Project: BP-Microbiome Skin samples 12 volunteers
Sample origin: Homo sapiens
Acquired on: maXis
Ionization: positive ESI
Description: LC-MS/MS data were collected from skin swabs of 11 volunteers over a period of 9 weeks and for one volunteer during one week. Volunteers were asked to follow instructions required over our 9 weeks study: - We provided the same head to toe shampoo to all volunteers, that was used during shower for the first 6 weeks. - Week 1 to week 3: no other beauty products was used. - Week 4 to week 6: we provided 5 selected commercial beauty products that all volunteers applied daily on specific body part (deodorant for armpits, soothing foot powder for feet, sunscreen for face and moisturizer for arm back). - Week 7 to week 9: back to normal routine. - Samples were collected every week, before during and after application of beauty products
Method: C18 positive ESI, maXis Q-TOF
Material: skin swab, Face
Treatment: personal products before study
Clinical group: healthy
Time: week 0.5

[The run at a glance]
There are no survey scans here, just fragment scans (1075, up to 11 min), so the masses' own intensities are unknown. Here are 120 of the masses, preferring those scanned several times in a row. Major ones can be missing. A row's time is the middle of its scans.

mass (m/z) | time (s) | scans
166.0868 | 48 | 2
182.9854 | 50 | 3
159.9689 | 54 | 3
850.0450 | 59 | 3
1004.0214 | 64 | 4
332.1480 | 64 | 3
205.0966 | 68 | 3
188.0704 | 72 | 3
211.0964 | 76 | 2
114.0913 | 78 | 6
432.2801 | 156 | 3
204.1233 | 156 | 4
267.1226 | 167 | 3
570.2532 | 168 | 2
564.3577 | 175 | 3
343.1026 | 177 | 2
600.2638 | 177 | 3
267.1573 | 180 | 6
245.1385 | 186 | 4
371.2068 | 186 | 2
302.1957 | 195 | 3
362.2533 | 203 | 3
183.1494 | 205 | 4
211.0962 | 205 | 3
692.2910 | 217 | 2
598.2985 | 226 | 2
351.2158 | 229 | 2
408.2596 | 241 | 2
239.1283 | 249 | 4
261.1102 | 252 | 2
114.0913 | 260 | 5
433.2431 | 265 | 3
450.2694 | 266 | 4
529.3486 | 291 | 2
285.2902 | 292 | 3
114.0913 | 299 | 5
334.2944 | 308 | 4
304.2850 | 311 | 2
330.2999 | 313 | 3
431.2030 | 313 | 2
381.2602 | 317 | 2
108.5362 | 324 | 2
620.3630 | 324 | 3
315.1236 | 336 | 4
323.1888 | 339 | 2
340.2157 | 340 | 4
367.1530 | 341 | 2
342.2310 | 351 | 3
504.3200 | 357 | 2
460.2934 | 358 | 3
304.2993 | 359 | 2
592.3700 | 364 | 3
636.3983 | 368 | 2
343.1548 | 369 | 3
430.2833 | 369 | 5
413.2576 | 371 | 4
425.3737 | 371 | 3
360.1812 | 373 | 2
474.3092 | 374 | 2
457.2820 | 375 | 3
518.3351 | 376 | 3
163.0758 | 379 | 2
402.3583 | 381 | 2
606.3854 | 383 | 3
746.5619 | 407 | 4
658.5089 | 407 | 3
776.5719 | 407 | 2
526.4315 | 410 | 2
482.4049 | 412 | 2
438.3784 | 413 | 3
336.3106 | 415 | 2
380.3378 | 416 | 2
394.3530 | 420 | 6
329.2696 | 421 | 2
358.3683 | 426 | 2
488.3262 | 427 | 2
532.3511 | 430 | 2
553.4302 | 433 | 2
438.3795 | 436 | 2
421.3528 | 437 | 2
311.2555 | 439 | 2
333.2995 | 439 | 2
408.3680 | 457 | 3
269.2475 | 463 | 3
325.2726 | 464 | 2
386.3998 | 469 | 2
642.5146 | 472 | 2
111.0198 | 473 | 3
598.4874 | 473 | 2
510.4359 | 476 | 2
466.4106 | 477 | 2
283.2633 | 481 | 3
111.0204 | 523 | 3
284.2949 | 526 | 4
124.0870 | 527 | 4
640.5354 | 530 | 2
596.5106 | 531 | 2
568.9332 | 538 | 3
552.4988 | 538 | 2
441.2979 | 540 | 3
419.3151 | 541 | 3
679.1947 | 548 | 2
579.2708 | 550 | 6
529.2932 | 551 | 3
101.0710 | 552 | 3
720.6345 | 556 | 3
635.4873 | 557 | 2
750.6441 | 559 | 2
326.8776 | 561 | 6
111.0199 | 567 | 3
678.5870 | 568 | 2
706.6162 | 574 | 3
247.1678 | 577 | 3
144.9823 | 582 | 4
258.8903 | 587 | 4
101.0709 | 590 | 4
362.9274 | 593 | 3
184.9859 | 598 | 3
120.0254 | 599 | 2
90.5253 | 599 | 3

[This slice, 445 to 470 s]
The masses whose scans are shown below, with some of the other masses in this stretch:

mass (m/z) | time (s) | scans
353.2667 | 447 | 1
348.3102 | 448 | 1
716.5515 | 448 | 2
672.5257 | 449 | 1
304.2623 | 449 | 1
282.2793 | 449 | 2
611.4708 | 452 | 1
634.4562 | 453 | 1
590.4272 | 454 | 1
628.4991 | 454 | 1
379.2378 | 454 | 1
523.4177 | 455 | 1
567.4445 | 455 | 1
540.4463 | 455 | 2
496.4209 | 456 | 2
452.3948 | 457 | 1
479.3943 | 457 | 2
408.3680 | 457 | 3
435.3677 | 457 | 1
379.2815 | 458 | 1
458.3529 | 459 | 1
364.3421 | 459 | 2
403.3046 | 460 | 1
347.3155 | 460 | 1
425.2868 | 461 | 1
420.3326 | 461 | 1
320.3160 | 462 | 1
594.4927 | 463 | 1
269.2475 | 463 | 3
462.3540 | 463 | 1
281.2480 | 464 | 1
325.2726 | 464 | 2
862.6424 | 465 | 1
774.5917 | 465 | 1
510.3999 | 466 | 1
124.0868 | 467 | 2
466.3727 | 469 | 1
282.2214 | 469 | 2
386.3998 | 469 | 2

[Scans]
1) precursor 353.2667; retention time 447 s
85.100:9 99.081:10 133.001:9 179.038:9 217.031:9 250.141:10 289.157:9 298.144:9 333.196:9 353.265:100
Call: Composition C19H38NaO4+; not identified further. Another ion of the same compound would help confirm this.

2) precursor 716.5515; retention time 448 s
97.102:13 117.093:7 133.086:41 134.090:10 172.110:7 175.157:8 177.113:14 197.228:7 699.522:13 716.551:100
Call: Ion formula probably C36H78NO12+.

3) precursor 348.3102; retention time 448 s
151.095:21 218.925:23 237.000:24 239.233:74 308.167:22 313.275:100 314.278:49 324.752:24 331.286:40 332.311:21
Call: A weak lead: MG 16:0, C19H38O4, [M+NH4]+. Some main peaks are unassigned, so the spectrum may be mixed.

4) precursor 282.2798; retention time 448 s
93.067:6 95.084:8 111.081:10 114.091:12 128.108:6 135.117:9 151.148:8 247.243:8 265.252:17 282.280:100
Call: Composition C18H36NO+; not identified further.
Peaks:
282.280 precursor
265.252 C18H33O+ (NH3 lost)
247.243 C18H31+ (H2O + NH3 lost)
151.148 C11H19+ (C7H17NO lost)
135.117 C10H15+
128.108 C7H14NO+ (C11H22 lost)
114.091 C6H12NO+ (C12H24 lost)
111.081 C7H11O+ (C11H25N lost)
95.084 C7H11+ (C11H25NO lost)

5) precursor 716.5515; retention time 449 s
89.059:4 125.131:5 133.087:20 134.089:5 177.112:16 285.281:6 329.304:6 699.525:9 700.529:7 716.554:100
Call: Likely formula C36H74O12 ([M+NH4]+, ion C36H78NO12+).
Peaks:
716.554 precursor
699.525 C36H75O12+ (NH3 lost)
329.304 C20H41O3+
285.281 C18H37O2+
177.112 C8H17O4+
133.087 C6H13O3+
125.131 C9H17+
89.059 C4H9O2+
Possible structures for C36H74O12 [M+NH4]+ (probability):
43% CCCCCCCCCCCCCCOCCOCCOCCOCCOCCOCCOCCOCCOCCOCCOCCO
57% none of these

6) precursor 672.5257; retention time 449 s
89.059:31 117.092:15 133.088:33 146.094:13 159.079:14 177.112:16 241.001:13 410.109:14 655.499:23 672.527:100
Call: Ion formula probably C34H74NO11+.

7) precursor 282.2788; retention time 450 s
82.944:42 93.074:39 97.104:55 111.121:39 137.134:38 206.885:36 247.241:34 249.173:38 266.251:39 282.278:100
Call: Ion formula probably C18H36NO+. Some main peaks are unassigned, so the spectrum may be mixed.

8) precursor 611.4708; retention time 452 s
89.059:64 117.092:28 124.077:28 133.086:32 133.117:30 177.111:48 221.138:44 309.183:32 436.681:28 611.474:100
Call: Ion formula probably C32H67O10+. A better scan would help confirm this. Some main peaks are unassigned, so the spectrum may be mixed.

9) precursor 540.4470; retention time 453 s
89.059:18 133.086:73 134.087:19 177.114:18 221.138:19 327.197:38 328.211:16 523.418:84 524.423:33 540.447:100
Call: Ion formula probably C28H62NO8+.
Peaks:
540.447 precursor
523.418 C28H59O8+ (NH3 lost)

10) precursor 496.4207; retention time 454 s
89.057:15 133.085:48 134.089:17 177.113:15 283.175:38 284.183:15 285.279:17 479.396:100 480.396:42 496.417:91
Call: Tentatively 3,6,9,12,15,18-Hexaoxadotriacontan-1-ol, CCCCCCCCCCCCCCOCCOCCOCCOCCOCCOCCO or a related isomer (C26H54O7, [M+NH4]+). Likely class: Organooxygen compounds.
Peaks:
496.417 precursor
479.396 C26H55O7+ (NH3 lost)
283.175 C12H27O7+

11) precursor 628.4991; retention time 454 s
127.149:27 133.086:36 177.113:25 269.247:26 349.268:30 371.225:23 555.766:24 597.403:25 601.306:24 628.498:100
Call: Ion formula probably C32H70NO10+. A better scan would help confirm this.

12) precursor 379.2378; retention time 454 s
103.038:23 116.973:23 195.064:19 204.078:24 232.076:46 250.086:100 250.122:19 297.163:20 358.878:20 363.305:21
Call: Tentatively Octocrylene, CCCCC(CC)COC(=O)C(C#N)=C(c1ccccc1)c1ccccc1 (C24H27NO2, [M+NH4]+). Some main peaks are unassigned, so the spectrum may be mixed.

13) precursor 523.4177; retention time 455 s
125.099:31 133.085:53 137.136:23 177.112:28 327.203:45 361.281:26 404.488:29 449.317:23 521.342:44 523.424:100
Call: Composition C28H59O8+; not identified further. A better scan would help confirm this. Some main peaks are unassigned, so the spectrum may be mixed.

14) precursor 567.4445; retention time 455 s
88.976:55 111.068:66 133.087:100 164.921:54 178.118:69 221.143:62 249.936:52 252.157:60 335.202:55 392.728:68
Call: Ion formula probably C30H63O9+. A better scan would help confirm this. Some main peaks are unassigned, so the spectrum may be mixed.

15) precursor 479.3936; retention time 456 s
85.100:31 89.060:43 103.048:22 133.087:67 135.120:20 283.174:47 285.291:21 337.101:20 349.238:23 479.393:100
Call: Comes out with scan 10, and the two masses fit one molecule, C26H54O7, as [M+NH4]+ there and [M+H]+ here. So this ion is probably C26H55O7+.

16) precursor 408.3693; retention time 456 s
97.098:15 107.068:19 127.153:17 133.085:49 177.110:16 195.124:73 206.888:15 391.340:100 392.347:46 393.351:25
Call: Ion formula probably C22H50NO5+. A better scan would help confirm this.

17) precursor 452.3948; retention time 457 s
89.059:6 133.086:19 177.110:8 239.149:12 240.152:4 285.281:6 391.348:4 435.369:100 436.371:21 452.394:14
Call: Tentatively CCCCCCCCCCCCCCOCCOCCOCCOCCOCCO or a related isomer (C24H50O6, [M+NH4]+). Likely class: Organooxygen compounds.
Peaks:
452.394 precursor
435.369 C24H51O6+ (NH3 lost)
239.149 C10H23O6+

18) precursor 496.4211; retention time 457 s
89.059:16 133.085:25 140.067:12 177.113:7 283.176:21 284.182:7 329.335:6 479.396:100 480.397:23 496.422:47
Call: Tentatively 3,6,9,12,15,18-Hexaoxadotriacontan-1-ol, CCCCCCCCCCCCCCOCCOCCOCCOCCOCCOCCO or a related isomer (C26H54O7, [M+NH4]+). Likely class: Organooxygen compounds.
Peaks:
496.422 precursor
479.396 C26H55O7+ (NH3 lost)
283.176 C12H27O7+

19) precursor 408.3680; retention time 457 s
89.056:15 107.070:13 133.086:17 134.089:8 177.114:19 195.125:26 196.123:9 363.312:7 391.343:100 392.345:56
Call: Likely formula C22H46O5 ([M+NH4]+, ion C22H50NO5+). A better scan would help confirm this.
Peaks:
391.343 C22H47O5+ (NH3 lost)
363.312 C20H43O5+ (C2H7N lost)
107.070 C4H11O3+
Possible structures for C22H46O5 [M+NH4]+ (probability):
24% 2-[2-[2-(2-tetradecoxyethoxy)ethoxy]ethoxy]ethanol, CCCCCCCCCCCCCCOCCOCCOCCOCCO
76% none of these

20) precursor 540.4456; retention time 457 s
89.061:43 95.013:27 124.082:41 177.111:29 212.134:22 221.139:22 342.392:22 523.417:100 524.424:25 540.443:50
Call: Ion formula probably C28H62NO8+. A better scan would help confirm this.

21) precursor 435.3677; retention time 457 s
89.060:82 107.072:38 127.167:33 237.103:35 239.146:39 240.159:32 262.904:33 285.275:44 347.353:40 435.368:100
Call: Appears at about the same time as scan 17, and the two masses fit one molecule, C24H50O6, as [M+NH4]+ there and [M+H]+ here. That would make the ion C24H51O6+.

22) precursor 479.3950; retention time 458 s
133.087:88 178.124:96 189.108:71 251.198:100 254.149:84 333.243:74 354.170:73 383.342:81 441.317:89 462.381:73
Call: Elutes with scan 10, and the two masses fit one molecule, C26H54O7, as [M+NH4]+ there and [M+H]+ here. The ion is then C26H55O7+.

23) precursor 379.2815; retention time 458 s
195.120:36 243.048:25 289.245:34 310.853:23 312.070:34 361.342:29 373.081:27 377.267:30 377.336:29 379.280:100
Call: Ion formula probably C21H40NaO4+. Another ion of the same compound would help confirm this. Some main peaks are unassigned, so the spectrum may be mixed.

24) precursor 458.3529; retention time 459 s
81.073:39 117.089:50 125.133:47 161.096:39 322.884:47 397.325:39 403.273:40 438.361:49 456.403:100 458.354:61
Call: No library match. No formula scored well. By mass alone: 125.133 C9H17+.

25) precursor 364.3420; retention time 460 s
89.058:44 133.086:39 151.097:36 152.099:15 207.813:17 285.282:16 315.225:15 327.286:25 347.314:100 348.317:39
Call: Ion formula probably C20H46NO4+.
Peaks:
347.314 C20H43O4+ (NH3 lost)
151.097 C6H15O4+
Possible structures for C20H42O4 [M+NH4]+ (probability):
29% 2-[2-(2-tetradecoxyethoxy)ethoxy]ethanol, CCCCCCCCCCCCCCOCCOCCOCCO
71% none of these

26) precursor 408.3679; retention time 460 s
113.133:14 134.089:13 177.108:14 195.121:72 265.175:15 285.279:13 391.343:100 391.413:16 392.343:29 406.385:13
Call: Likely formula C22H46O5 ([M+NH4]+, ion C22H50NO5+). A better scan would help confirm this.
Peaks:
391.343 C22H47O5+ (NH3 lost)
195.121 C8H19O5+
113.133 C8H17+
Possible structures for C22H46O5 [M+NH4]+ (probability):
24% 2-[2-[2-(2-tetradecoxyethoxy)ethoxy]ethoxy]ethanol, CCCCCCCCCCCCCCOCCOCCOCCOCCO
76% none of these

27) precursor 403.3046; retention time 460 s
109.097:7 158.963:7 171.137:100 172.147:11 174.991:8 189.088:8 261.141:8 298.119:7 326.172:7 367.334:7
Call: Tentatively Triethylene glycol bis(2-ethylhexanoate), CCCCC(CC)C(=O)OCCOCCOCCOC(=O)C(CC)CCCC or a related isomer (C22H42O6, [M+H]+). A better scan would help confirm this.
Peaks:
171.137 C10H19O2+
Possible structures for C22H42O6 [M+H]+ (probability):
45% Triethylene glycol bis(2-ethylhexanoate), CCCCC(CC)C(=O)OCCOCCOCCOC(=O)C(CC)CCCC
4% CCCCC(CC)C(=O)OC(C)OCCOC(C)OC(=O)C(CC)CCCC
3% CCCC(CCC)C(=O)OCCOCCOCCOC(=O)C(CCC)CCC (in silico)
48% none of these

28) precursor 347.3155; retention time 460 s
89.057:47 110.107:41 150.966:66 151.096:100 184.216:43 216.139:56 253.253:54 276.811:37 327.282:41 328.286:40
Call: Composition C20H43O4+; not identified further. A better scan would help confirm this. Some main peaks are unassigned, so the spectrum may be mixed.

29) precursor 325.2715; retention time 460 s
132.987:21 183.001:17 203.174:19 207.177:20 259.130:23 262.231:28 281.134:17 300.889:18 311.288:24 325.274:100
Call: Ion formula probably C20H37O3+. A better scan would help confirm this. Some main peaks are unassigned, so the spectrum may be mixed.

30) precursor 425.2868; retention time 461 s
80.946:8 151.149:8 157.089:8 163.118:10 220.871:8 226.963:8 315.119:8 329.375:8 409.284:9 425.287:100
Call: Elutes with scan 27, and the two masses fit one molecule, C22H42O6, as [M+H]+ there and [M+Na]+ here. So this ion is probably C22H42NaO6+.

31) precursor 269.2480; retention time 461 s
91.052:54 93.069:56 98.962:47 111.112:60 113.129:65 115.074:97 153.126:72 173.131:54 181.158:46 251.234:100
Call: Ion formula probably C17H33O2+. Some main peaks are unassigned, so the spectrum may be mixed.

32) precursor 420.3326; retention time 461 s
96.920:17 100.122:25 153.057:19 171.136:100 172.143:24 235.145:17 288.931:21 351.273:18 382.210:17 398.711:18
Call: Comes out with scan 27, and together they fit one molecule, C22H42O6, as [M+H]+ there and [M+NH4]+ here. Tentatively Triethylene glycol bis(2-ethylhexanoate), CCCCC(CC)C(=O)OCCOCCOCCOC(=O)C(CC)CCCC (C22H42O6, [M+NH4]+). Some main peaks are unassigned, so the spectrum may be mixed.

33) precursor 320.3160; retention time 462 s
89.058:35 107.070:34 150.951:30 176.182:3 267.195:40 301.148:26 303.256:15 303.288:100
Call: Composition C18H42NO3+; not identified further. A better scan would help confirm this. Some main peaks are unassigned, so the spectrum may be mixed.

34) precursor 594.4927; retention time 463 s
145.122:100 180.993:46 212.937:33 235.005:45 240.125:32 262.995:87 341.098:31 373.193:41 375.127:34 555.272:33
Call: Composition C32H68NO8+; not identified further. A better scan would help confirm this. Some main peaks are unassigned, so the spectrum may be mixed.

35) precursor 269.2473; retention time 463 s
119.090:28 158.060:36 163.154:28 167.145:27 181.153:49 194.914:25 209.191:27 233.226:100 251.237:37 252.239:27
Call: Likely formula C17H32O2 ([M+H]+, ion C17H33O2+). Some main peaks are unassigned, so the spectrum may be mixed.

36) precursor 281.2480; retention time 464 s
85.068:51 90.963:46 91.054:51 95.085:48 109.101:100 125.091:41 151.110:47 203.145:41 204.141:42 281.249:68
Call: Ion formula probably C18H33O2+. Some main peaks are unassigned, so the spectrum may be mixed.

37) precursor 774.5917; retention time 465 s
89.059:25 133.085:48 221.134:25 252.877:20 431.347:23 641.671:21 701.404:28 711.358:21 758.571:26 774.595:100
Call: Ion formula probably C39H84NO13+. A better scan would help confirm this.

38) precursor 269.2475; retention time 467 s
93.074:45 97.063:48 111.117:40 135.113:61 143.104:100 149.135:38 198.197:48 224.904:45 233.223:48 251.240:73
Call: Likely formula C17H32O2 ([M+H]+, ion C17H33O2+). Some main peaks are unassigned, so the spectrum may be mixed.

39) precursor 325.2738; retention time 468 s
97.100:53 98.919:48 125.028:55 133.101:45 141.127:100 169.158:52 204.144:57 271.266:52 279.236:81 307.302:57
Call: Ion formula probably C20H37O3+. A better scan would help confirm this. Some main peaks are unassigned, so the spectrum may be mixed.

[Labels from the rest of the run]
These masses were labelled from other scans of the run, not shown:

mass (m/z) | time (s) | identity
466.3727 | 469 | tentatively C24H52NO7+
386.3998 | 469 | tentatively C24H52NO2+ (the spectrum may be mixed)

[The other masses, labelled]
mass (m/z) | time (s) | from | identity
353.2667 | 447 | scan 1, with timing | probably [M+Na]+ of the molecule that gives 348.3102 (tentatively MG 16:0)
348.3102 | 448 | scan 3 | tentatively MG 16:0, C19H38O4 [M+NH4]+ (the spectrum may be mixed)
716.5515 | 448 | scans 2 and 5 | probably C36H74O12 [M+NH4]+
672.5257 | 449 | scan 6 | tentatively C34H74NO11+
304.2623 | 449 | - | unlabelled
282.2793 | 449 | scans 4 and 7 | C18H36NO+
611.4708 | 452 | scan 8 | tentatively C32H67O10+ (the spectrum may be mixed), in a PEG-type series, so probably a contaminant
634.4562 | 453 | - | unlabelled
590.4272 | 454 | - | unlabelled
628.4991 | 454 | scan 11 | tentatively C32H70NO10+
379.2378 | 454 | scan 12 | tentatively Octocrylene, C24H27NO2 [M+NH4]+ (the spectrum may be mixed), usually a lab contaminant
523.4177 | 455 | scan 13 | probably C28H59O8+ (the spectrum may be mixed), in a PEG-type series, so probably a contaminant
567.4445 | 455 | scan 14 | tentatively C30H63O9+ (the spectrum may be mixed), in a PEG-type series, so probably a contaminant
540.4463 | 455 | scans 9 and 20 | tentatively C28H62NO8+, in a PEG-type series, so probably a contaminant
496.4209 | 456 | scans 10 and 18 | tentatively 3,6,9,12,15,18-Hexaoxadotriacontan-1-ol or an isomer, C26H54O7 [M+NH4]+, usually a lab contaminant
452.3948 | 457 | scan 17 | tentatively CCCCCCCCCCCCCCOCCOCCOCCOCCOCCO or an isomer, C24H50O6 [M+NH4]+, usually a lab contaminant
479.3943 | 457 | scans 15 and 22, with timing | probably [M+H]+ of the molecule that gives 496.4209 (tentatively 3,6,9,12,15,18-Hexaoxadotriacontan-1-ol or an isomer), usually a lab contaminant
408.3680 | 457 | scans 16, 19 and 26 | probably C22H46O5 [M+NH4]+, in a PEG-type series, so probably a contaminant
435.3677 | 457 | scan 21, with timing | probably [M+H]+ of the molecule that gives 452.3948 (tentatively CCCCCCCCCCCCCCOCCOCCOCCOCCOCCO or an isomer), usually a lab contaminant
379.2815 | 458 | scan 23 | tentatively C21H40NaO4+ (the spectrum may be mixed)
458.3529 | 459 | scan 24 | unlabelled
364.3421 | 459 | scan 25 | tentatively C20H46NO4+, in a PEG-type series, so probably a contaminant
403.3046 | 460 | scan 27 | tentatively Triethylene glycol bis(2-ethylhexanoate) or an isomer, C22H42O6 [M+H]+, usually a lab contaminant
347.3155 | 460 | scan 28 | probably C20H43O4+ (the spectrum may be mixed)
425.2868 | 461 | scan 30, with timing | probably [M+Na]+ of the molecule that gives 403.3046 (tentatively Triethylene glycol bis(2-ethylhexanoate) or an isomer), usually a lab contaminant
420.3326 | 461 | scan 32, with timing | probably [M+NH4]+ of the molecule that gives 403.3046 (tentatively Triethylene glycol bis(2-ethylhexanoate) or an isomer), usually a lab contaminant
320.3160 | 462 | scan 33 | probably C18H42NO3+ (the spectrum may be mixed), in a PEG-type series, so probably a contaminant
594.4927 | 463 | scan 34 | probably C32H68NO8+ (the spectrum may be mixed)
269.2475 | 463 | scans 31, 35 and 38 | probably C17H32O2 [M+H]+ (the spectrum may be mixed)
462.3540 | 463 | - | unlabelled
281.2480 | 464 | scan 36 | tentatively C18H33O2+ (the spectrum may be mixed)
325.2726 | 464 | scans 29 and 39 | tentatively C20H37O3+ (the spectrum may be mixed)
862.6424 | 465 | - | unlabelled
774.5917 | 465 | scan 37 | tentatively C39H84NO13+
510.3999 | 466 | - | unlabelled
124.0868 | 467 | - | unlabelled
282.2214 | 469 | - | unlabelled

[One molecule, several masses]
- At 448 s, 2 masses probably come from one molecule, tentatively MG 16:0 (C19H38O4): 348.3102 [M+NH4]+ and 353.2667 [M+Na]+.
- At 456 s, 2 masses probably come from one molecule, tentatively 3,6,9,12,15,18-Hexaoxadotriacontan-1-ol or an isomer (C26H54O7), usually a lab contaminant: 496.4209 [M+NH4]+ and 479.3943 [M+H]+.
- At 457 s, 2 masses probably come from one molecule, tentatively CCCCCCCCCCCCCCOCCOCCOCCOCCOCCO or an isomer (C24H50O6), usually a lab contaminant: 452.3948 [M+NH4]+ and 435.3677 [M+H]+.
- At 460 s, 3 masses probably come from one molecule, tentatively Triethylene glycol bis(2-ethylhexanoate) or an isomer (C22H42O6), usually a lab contaminant: 403.3046 [M+H]+, 425.2868 [M+Na]+ and 420.3326 [M+NH4]+.